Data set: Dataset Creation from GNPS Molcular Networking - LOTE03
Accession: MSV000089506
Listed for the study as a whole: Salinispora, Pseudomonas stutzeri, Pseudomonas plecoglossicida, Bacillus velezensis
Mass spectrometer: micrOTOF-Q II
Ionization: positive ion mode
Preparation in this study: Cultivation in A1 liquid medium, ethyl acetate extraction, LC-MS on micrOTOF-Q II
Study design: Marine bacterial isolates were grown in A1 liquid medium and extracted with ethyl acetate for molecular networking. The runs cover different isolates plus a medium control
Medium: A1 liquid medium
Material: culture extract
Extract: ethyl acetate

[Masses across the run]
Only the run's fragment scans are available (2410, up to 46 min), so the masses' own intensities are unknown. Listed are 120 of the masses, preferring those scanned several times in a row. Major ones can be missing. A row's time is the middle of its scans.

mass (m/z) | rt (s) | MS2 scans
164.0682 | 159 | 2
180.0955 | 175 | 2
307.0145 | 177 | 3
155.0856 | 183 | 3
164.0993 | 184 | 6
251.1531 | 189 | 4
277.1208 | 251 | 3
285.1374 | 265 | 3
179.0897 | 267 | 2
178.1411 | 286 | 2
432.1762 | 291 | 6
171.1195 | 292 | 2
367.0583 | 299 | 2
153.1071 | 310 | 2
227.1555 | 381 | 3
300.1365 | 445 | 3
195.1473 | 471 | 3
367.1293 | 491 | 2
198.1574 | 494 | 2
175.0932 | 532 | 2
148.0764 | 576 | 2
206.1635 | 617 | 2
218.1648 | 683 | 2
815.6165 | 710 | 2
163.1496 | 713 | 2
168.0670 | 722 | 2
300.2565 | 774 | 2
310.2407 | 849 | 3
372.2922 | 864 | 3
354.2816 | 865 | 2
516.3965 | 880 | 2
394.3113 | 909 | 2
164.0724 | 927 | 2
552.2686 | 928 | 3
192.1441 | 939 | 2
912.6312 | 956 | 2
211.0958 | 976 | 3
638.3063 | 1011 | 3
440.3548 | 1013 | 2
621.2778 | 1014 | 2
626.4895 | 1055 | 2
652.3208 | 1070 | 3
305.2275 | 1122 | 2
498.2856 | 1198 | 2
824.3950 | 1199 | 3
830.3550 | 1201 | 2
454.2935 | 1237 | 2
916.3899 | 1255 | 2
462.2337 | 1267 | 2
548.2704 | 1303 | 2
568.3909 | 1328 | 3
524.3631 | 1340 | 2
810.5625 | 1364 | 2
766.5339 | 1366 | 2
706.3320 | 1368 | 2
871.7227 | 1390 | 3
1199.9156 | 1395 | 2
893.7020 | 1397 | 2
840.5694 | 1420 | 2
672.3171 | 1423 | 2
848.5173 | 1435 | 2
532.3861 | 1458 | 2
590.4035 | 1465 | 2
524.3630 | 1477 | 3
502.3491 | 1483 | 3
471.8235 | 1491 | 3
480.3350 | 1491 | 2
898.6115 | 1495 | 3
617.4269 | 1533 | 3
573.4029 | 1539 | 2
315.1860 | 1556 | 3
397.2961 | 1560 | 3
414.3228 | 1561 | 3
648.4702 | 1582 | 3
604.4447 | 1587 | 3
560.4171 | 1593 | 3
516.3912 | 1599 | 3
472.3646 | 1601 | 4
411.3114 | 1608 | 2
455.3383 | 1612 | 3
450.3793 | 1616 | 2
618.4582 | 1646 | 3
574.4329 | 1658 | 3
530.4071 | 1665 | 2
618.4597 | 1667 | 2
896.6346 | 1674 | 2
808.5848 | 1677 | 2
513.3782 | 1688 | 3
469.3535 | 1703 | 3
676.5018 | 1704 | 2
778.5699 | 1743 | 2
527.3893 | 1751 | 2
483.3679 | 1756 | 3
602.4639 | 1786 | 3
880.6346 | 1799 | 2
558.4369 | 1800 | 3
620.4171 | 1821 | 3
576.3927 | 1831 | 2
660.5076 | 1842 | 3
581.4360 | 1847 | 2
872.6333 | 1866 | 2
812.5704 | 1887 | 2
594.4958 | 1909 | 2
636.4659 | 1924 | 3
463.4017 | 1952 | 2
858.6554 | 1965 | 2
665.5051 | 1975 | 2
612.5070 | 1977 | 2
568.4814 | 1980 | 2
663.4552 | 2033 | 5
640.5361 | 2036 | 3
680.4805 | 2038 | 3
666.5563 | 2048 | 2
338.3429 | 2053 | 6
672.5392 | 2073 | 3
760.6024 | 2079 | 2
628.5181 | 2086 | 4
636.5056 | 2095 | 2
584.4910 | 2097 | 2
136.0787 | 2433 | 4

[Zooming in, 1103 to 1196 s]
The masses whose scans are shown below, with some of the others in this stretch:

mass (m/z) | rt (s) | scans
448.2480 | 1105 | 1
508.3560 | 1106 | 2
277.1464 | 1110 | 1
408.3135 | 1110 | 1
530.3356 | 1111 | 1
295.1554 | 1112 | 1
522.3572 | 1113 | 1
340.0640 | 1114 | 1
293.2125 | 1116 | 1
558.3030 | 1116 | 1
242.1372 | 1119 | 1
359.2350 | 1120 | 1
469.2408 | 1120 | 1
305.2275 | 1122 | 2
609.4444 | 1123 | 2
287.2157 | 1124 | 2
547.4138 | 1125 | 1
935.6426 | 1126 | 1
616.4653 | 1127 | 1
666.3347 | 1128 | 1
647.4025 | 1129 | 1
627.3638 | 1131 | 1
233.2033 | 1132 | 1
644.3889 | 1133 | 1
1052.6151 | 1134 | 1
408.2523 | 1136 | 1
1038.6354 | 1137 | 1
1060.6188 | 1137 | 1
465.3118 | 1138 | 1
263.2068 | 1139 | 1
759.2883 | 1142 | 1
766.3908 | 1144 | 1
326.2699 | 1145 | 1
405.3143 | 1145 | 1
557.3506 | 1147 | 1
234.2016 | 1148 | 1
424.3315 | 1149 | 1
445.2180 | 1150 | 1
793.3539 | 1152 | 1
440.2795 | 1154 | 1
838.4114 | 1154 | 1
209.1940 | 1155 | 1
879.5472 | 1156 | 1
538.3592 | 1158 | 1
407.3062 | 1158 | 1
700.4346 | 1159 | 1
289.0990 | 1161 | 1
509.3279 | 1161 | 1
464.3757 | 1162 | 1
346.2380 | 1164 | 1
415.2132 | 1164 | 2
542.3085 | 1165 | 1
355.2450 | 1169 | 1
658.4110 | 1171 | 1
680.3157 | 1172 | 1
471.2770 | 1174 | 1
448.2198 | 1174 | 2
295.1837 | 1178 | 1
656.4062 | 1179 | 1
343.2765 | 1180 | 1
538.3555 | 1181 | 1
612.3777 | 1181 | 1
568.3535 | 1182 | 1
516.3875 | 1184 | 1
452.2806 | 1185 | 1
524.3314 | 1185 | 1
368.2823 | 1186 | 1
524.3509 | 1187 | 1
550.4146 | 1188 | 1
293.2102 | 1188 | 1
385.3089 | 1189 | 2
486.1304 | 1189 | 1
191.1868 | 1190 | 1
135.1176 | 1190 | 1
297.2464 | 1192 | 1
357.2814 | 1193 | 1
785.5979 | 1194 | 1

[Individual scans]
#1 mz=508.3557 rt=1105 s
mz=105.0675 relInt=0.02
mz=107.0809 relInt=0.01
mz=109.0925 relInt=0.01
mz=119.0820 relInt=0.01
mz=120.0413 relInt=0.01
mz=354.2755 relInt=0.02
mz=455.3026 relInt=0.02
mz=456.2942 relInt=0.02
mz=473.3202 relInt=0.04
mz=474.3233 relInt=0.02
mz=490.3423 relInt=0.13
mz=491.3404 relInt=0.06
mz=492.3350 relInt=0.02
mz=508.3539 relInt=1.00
Precursor loses H2O to 490.3423, H2O + NH3 to 473.3202.

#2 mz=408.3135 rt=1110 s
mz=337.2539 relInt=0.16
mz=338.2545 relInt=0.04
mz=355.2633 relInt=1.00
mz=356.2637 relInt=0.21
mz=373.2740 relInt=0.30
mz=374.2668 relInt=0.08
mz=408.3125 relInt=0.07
Ion C24H42NO4+, likely [M+NH4]+ of C24H38O4; structure open.
Peak formulas, by exact mass:
- 408.3125 = C24H42NO4+ (precursor)
- 374.2668 = C23H36NO3+
- 373.2740 = C24H37O3+ (H2O + NH3 lost)
- 355.2633 = C24H35O2+ (2 H2O + NH3 lost)
- 337.2539 = C24H33O+

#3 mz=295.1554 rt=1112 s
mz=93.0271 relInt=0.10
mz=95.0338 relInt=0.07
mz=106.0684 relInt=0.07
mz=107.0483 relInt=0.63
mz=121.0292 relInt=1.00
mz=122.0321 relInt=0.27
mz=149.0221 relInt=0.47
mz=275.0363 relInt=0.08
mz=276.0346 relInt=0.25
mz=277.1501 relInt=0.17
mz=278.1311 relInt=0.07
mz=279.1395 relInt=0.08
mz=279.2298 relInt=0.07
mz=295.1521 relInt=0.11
Best ion formula, uncertain: C16H23O5+.
Ranked candidates for C16H22O5 [M+H]+:
- Mono(2-ethyl-5-hydroxyhexyl)phthalate, CCC(CCC(C)O)COC(=O)c1ccccc1C(=O)O: 0.17
- none of these: 0.83
Peak formulas, by exact mass:
- 295.1521 = C16H23O5+ (precursor)
- 149.0221 = C8H5O3+ (C8H18O2 lost)
- 121.0292 = C7H5O2+ (C9H18O3 lost)
- 107.0483 = C7H7O+ (C9H16O4 lost)
- 95.0338 = C2H7O4+

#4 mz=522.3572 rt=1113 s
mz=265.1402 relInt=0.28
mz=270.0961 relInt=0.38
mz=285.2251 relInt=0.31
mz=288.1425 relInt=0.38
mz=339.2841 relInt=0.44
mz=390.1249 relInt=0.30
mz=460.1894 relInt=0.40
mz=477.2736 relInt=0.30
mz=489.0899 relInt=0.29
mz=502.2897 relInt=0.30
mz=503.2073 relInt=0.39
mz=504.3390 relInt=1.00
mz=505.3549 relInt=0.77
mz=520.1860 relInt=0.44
Best ion formula, uncertain: C26H53NO7P+. Much of the strong signal is not assigned to this ion.

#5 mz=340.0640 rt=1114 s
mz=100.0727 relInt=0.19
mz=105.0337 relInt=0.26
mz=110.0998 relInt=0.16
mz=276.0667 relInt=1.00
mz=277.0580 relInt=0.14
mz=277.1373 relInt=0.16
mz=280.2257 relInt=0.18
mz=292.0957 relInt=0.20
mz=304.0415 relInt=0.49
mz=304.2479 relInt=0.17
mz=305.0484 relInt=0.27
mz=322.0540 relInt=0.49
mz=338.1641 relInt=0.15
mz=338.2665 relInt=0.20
Precursor loses H2O to 322.0540, 2 H2O to 304.0415. Candidate ion formulas, none certain: C18H14NO4S+, score 0.31.

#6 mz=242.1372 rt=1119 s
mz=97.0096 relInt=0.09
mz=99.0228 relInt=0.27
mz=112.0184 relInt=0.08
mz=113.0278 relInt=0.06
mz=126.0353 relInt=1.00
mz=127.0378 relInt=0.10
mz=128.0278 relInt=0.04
Candidate ion formulas, none certain: C12H20NO4+, score 0.17.

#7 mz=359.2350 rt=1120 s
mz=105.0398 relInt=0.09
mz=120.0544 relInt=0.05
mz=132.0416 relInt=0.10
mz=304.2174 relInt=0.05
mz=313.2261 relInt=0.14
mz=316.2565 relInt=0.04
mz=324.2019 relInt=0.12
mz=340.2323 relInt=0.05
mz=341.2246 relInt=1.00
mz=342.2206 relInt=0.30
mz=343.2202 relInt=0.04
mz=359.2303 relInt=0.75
Precursor loses H2O to 341.2246, CH2O2 to 313.2261.

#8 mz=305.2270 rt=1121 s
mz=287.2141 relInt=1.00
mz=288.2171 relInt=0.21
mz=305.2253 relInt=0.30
Precursor loses H2O to 287.2141. Candidate ion formulas, none certain: C18H29N2O2+, score 0.48; C16H34O3P+, score 0.41; C15H33N2O2S+, score 0.09.

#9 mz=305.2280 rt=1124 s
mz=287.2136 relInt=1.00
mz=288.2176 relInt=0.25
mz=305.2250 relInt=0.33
Candidate ion formulas, none certain: C15H33N2O2S+, score 0.37; C16H34O3P+, score 0.37.

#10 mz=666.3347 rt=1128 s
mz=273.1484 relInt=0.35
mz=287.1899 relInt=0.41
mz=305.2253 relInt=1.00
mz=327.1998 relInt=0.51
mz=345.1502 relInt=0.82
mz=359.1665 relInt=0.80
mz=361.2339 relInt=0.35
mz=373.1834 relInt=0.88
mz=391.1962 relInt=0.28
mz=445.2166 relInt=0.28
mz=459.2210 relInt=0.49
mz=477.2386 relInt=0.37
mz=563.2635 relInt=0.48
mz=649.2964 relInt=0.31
Candidate ion formulas, none certain: C30H52NO15+, score 0.27.

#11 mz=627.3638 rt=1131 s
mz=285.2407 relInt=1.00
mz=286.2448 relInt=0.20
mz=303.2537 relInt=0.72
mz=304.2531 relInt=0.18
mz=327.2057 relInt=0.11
Ion formula C29H55O14+; adduct and structure open. This ion alone may not settle the call.
Peak formulas, by exact mass:
- 327.2057 = C14H31O8+
- 303.2537 = C17H35O4+
- 285.2407 = C17H33O3+

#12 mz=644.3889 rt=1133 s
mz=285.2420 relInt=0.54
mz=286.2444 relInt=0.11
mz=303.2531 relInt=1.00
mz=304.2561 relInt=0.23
Best ion formula, uncertain: C29H58NO14+.
Peak formulas, by exact mass:
- 303.2531 = C17H35O4+
- 285.2420 = C17H33O3+

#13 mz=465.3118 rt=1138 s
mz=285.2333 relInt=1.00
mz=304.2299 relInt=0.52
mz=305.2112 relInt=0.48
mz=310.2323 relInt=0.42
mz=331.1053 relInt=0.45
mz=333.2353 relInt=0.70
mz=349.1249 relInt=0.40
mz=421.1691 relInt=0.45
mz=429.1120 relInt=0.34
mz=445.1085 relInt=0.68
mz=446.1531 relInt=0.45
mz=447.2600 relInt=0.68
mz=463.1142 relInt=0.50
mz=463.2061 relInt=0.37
No confident match or formula.

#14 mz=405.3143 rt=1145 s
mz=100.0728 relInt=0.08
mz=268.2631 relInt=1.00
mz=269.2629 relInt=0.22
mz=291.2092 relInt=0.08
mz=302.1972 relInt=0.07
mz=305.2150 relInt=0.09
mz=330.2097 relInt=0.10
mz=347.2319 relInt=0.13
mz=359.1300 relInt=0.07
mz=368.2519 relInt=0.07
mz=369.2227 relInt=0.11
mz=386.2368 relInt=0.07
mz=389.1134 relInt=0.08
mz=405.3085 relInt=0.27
Best ion formula, uncertain: C24H41N2O3+. A better scan would help confirm this.
Peak formulas, by exact mass:
- 405.3085 = C24H41N2O3+ (precursor)
- 347.2319 = C20H31N2O3+ (C4H10 lost)
- 268.2631 = C17H34NO+ (C7H7NO2 lost)

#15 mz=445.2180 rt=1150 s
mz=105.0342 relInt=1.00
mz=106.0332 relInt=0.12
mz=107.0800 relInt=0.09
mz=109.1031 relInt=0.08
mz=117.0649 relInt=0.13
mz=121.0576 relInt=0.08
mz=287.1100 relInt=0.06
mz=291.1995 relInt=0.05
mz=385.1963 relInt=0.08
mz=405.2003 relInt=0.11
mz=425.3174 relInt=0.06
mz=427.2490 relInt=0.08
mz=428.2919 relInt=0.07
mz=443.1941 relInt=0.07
Fragments with one fitting formula: 109.1031 C8H13+, 107.0800 C3H11N2O2+. Candidate ion formulas, none certain: C24H33N2O4S+, score 0.09.

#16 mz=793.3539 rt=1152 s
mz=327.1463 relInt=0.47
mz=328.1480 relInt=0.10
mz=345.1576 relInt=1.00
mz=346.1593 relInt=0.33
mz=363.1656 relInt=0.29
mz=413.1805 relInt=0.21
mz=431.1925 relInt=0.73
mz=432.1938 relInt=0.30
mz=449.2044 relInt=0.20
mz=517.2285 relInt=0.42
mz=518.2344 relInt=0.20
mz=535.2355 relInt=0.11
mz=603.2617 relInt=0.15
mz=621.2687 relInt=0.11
[M+H]+ of C36H56O19; best candidate, uncertain: CC(O)CC(=O)OC(C)CC(=O)OC(C)CC(=O)OC(C)CC(=O)OC(C)CC(=O)OC(C)CC(=O)OC(C)CC(=O)OC(C)CC(=O)OC(C)CC(=O)O. Class: Carboxylic acids and derivatives.
Ranked candidates for C36H56O19 [M+H]+:
- CC(O)CC(=O)OC(C)CC(=O)OC(C)CC(=O)OC(C)CC(=O)OC(C)CC(=O)OC(C)CC(=O)OC(C)CC(=O)OC(C)CC(=O)OC(C)CC(=O)O: 0.58
- none of these: 0.42
Peak formulas, by exact mass:
- 603.2617 = C28H43O14+ (C8H14O5 lost)
- 535.2355 = C24H39O13+
- 517.2285 = C24H37O12+
- 449.2044 = C20H33O11+
- 431.1925 = C20H31O10+
- 413.1805 = C20H29O9+
- 363.1656 = C16H27O9+
- 345.1576 = C16H25O8+
- 327.1463 = C16H23O7+

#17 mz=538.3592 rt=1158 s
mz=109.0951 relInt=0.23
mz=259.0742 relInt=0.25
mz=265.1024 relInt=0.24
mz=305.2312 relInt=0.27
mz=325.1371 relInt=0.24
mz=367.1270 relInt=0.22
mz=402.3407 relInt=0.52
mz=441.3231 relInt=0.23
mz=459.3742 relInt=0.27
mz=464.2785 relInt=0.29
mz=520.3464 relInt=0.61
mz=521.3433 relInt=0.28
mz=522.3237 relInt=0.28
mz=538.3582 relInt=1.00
Precursor loses H2O to 520.3464. Candidate ion formulas, none certain: C30H52NO5S+, score 0.33.

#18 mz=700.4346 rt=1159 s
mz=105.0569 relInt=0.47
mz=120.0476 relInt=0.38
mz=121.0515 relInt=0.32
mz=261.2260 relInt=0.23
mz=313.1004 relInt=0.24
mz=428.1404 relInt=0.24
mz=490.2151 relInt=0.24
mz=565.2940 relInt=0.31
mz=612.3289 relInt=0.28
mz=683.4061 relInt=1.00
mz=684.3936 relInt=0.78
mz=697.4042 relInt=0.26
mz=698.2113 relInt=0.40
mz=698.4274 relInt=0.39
Precursor loses NH3 to 683.4061.

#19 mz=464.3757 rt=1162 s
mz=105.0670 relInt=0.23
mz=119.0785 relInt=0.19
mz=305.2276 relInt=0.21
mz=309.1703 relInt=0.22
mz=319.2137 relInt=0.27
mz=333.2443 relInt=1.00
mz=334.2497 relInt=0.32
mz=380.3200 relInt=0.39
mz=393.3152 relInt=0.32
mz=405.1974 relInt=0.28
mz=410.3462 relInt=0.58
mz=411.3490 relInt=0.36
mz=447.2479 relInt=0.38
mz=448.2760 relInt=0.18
Best ion formula, uncertain: C28H50NO4+. Much of the strong signal is not assigned to this ion.

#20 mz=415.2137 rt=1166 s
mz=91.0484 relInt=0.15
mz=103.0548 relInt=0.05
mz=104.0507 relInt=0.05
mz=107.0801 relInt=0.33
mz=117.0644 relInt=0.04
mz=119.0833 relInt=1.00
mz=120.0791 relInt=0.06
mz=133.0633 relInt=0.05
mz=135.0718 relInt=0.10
Best ion formula, uncertain: C22H32NaO6+.
Peak formulas, by exact mass:
- 103.0548 = C8H7+

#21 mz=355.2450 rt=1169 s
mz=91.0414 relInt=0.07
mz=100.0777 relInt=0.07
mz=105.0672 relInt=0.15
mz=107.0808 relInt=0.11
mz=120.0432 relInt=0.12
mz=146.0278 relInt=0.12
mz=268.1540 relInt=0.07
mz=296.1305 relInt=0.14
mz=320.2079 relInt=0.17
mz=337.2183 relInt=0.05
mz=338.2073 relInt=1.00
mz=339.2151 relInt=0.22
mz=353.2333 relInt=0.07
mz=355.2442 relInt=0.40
Precursor loses H2O + NH3 to 320.2079. Fragments with one fitting formula: 100.0777 C5H10NO+.

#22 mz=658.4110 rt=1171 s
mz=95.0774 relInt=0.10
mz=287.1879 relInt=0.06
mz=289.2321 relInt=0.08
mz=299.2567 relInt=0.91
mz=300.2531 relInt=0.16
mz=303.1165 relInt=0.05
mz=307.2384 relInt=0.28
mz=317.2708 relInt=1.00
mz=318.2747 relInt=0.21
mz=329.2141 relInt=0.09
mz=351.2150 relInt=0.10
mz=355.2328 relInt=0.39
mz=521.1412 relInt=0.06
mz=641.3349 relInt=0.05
Candidate ion formulas, none certain: C41H56NO6+, score 0.10.

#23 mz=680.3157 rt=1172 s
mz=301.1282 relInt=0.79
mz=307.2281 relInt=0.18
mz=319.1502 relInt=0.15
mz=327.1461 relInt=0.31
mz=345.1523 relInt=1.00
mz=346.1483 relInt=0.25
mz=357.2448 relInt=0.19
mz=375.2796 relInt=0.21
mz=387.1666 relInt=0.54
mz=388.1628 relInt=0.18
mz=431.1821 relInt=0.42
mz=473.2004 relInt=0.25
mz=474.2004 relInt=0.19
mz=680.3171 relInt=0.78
Candidate ion formulas, none certain: C30H50NO16+, score 0.31.

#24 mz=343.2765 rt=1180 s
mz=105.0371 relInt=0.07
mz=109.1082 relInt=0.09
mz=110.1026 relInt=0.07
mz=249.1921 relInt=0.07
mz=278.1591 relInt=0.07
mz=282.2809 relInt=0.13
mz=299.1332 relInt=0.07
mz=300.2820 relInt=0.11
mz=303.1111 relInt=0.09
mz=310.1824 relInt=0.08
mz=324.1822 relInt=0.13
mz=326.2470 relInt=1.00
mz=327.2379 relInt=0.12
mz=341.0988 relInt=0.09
Best ion formula, uncertain: C22H35N2O+.
Peak formulas, by exact mass:
- 326.2470 = C22H32NO+ (NH3 lost)

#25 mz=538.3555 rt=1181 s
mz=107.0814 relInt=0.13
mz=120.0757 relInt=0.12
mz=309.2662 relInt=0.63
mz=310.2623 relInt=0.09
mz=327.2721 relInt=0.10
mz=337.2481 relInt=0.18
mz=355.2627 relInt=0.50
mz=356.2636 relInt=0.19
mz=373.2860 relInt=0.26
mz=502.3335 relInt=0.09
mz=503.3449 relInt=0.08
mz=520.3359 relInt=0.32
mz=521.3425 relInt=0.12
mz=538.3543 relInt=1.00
Precursor loses 2 H2O to 502.3335.

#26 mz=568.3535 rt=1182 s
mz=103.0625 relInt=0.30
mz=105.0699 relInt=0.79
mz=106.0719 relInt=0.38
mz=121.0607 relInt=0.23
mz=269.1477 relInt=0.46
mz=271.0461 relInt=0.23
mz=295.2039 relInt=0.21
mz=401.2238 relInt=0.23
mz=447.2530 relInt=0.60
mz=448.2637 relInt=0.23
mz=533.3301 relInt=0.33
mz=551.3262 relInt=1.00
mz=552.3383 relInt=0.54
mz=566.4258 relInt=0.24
Precursor loses NH3 to 551.3262.

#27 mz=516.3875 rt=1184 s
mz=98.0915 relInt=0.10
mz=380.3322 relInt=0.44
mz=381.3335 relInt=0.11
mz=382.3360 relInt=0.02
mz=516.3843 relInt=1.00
Best ion formula, uncertain: C35H50NO2+.
Ranked candidates for C35H49NO2 [M+H]+:
- CC1CCC2C(C)C3C(CC4C5CC=C6CC(OC(=O)Cc7ccccc7)CCC6(C)C5CCC43C)N2C1 (in silico): 0.08
- CC1CCC2C(C)C3CCC4C(CC5C4CC=C4CC(OC(=O)Cc6ccccc6)CCC45C)C3CN2C1 (in silico): 0.06
- none of these: 0.86
Peak formulas, by exact mass:
- 516.3843 = C35H50NO2+ (precursor)
- 380.3322 = C27H42N+ (C8H8O2 lost)

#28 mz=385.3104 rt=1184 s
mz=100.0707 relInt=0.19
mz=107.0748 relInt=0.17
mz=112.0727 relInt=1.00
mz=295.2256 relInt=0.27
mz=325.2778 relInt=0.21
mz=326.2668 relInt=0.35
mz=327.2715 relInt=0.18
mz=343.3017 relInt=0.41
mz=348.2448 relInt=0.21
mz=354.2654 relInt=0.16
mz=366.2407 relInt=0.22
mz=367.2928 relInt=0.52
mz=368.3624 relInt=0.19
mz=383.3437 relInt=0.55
Precursor loses CH5N to 354.2654, C2H2O to 343.3017.

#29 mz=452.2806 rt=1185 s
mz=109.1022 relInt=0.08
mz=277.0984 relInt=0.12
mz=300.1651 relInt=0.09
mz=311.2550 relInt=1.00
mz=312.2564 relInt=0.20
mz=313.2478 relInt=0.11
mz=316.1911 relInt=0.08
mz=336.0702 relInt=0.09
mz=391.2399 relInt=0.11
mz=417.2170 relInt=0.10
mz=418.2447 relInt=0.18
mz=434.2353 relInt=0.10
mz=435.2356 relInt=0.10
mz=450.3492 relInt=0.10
Level 3: LPE 16:1 | C21H42NO7P | [M+H]+.
Peak formulas, by exact mass:
- 311.2550 = C19H35O3+ (C2H8NO4P lost)
- 109.1022 = C8H13+

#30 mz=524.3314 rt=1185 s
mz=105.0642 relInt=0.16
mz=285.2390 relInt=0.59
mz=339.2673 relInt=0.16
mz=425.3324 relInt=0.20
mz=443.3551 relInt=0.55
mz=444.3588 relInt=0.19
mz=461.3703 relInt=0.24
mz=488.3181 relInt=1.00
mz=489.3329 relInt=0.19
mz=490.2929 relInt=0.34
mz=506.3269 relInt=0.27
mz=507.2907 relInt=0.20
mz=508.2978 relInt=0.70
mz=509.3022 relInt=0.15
Fragments with one fitting formula: 105.0642 C3H9N2O2+.

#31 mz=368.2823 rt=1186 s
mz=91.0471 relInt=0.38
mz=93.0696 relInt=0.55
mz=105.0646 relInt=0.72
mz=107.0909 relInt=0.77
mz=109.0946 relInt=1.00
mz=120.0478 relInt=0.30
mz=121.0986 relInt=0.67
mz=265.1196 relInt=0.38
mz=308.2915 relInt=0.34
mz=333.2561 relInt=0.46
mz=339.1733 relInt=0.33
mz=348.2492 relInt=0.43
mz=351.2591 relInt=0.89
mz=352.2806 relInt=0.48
Fragments with one fitting formula: 105.0646 C3H9N2O2+.

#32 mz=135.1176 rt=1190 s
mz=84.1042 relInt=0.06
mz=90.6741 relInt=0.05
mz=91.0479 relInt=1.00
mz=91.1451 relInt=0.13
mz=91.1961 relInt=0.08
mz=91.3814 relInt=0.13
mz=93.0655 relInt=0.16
Best ion formula, uncertain: C10H15+. Much of the strong signal is not assigned to this ion.

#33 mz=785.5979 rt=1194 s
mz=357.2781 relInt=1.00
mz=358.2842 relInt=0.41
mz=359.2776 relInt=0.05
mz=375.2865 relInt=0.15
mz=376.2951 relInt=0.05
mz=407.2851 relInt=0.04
Ion formula C48H81O8+; adduct and structure open.
Peak formulas, by exact mass:
- 375.2865 = C24H39O3+
- 357.2781 = C24H37O2+

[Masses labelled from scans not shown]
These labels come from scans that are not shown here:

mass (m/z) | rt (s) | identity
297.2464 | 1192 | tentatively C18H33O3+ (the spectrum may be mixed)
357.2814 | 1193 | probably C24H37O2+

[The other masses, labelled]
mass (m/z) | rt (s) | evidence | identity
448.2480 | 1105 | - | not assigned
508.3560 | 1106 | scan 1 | not assigned
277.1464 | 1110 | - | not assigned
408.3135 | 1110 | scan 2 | probably C24H38O4 [M+NH4]+
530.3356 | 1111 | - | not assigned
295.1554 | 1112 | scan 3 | tentatively C16H23O5+
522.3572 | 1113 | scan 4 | tentatively C26H53NO7P+ (the spectrum may be mixed)
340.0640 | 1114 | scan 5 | not assigned
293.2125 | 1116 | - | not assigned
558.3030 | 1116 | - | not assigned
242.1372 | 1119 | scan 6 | not assigned
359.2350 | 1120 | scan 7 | not assigned
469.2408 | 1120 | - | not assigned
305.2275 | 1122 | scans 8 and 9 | not assigned
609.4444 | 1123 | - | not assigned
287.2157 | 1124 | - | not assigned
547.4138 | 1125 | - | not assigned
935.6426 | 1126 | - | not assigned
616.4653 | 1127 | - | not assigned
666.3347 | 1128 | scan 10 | not assigned
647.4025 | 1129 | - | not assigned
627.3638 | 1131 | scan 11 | probably C29H55O14+
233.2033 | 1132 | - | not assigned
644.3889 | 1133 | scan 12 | tentatively C29H58NO14+
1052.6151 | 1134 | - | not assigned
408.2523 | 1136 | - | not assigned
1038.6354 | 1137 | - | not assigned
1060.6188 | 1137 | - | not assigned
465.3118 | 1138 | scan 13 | not assigned
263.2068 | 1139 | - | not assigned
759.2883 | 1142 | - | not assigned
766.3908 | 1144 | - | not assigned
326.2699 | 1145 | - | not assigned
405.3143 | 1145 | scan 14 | tentatively C24H41N2O3+
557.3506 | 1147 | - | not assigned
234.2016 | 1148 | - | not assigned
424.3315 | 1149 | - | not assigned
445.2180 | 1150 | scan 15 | not assigned
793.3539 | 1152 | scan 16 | tentatively CC(O)CC(=O)OC(C)CC(=O)OC(C)CC(=O)OC(C)CC(=O)OC(C)CC(=O)OC(C)CC(=O)OC(C)CC(=O)OC(C)CC(=O)OC(C)CC(=O)O, C36H56O19 [M+H]+, usually a lab contaminant
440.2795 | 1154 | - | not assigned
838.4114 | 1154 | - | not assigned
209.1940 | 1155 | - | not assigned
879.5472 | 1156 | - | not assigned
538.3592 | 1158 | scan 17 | not assigned
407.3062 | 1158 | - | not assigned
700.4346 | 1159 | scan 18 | not assigned
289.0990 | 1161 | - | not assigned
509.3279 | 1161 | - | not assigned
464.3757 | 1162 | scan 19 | tentatively C28H50NO4+ (the spectrum may be mixed)
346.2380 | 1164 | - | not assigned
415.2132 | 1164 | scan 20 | tentatively C22H32NaO6+
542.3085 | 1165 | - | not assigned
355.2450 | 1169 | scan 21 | not assigned
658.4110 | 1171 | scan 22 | not assigned
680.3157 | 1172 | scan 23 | not assigned
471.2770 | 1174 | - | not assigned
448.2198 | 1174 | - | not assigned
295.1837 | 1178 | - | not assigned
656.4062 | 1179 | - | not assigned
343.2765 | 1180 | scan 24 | tentatively C22H35N2O+
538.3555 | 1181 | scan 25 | not assigned
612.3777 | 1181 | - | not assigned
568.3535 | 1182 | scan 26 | not assigned
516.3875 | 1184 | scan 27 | tentatively C35H50NO2+
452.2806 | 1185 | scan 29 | LPE 16:1, C21H42NO7P [M+H]+
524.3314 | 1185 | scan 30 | not assigned
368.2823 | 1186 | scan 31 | not assigned
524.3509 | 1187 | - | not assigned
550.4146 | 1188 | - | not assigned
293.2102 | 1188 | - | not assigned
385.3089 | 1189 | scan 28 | not assigned
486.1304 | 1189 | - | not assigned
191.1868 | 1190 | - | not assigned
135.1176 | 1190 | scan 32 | tentatively C10H15+ (the spectrum may be mixed)
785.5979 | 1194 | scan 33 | C48H81O8+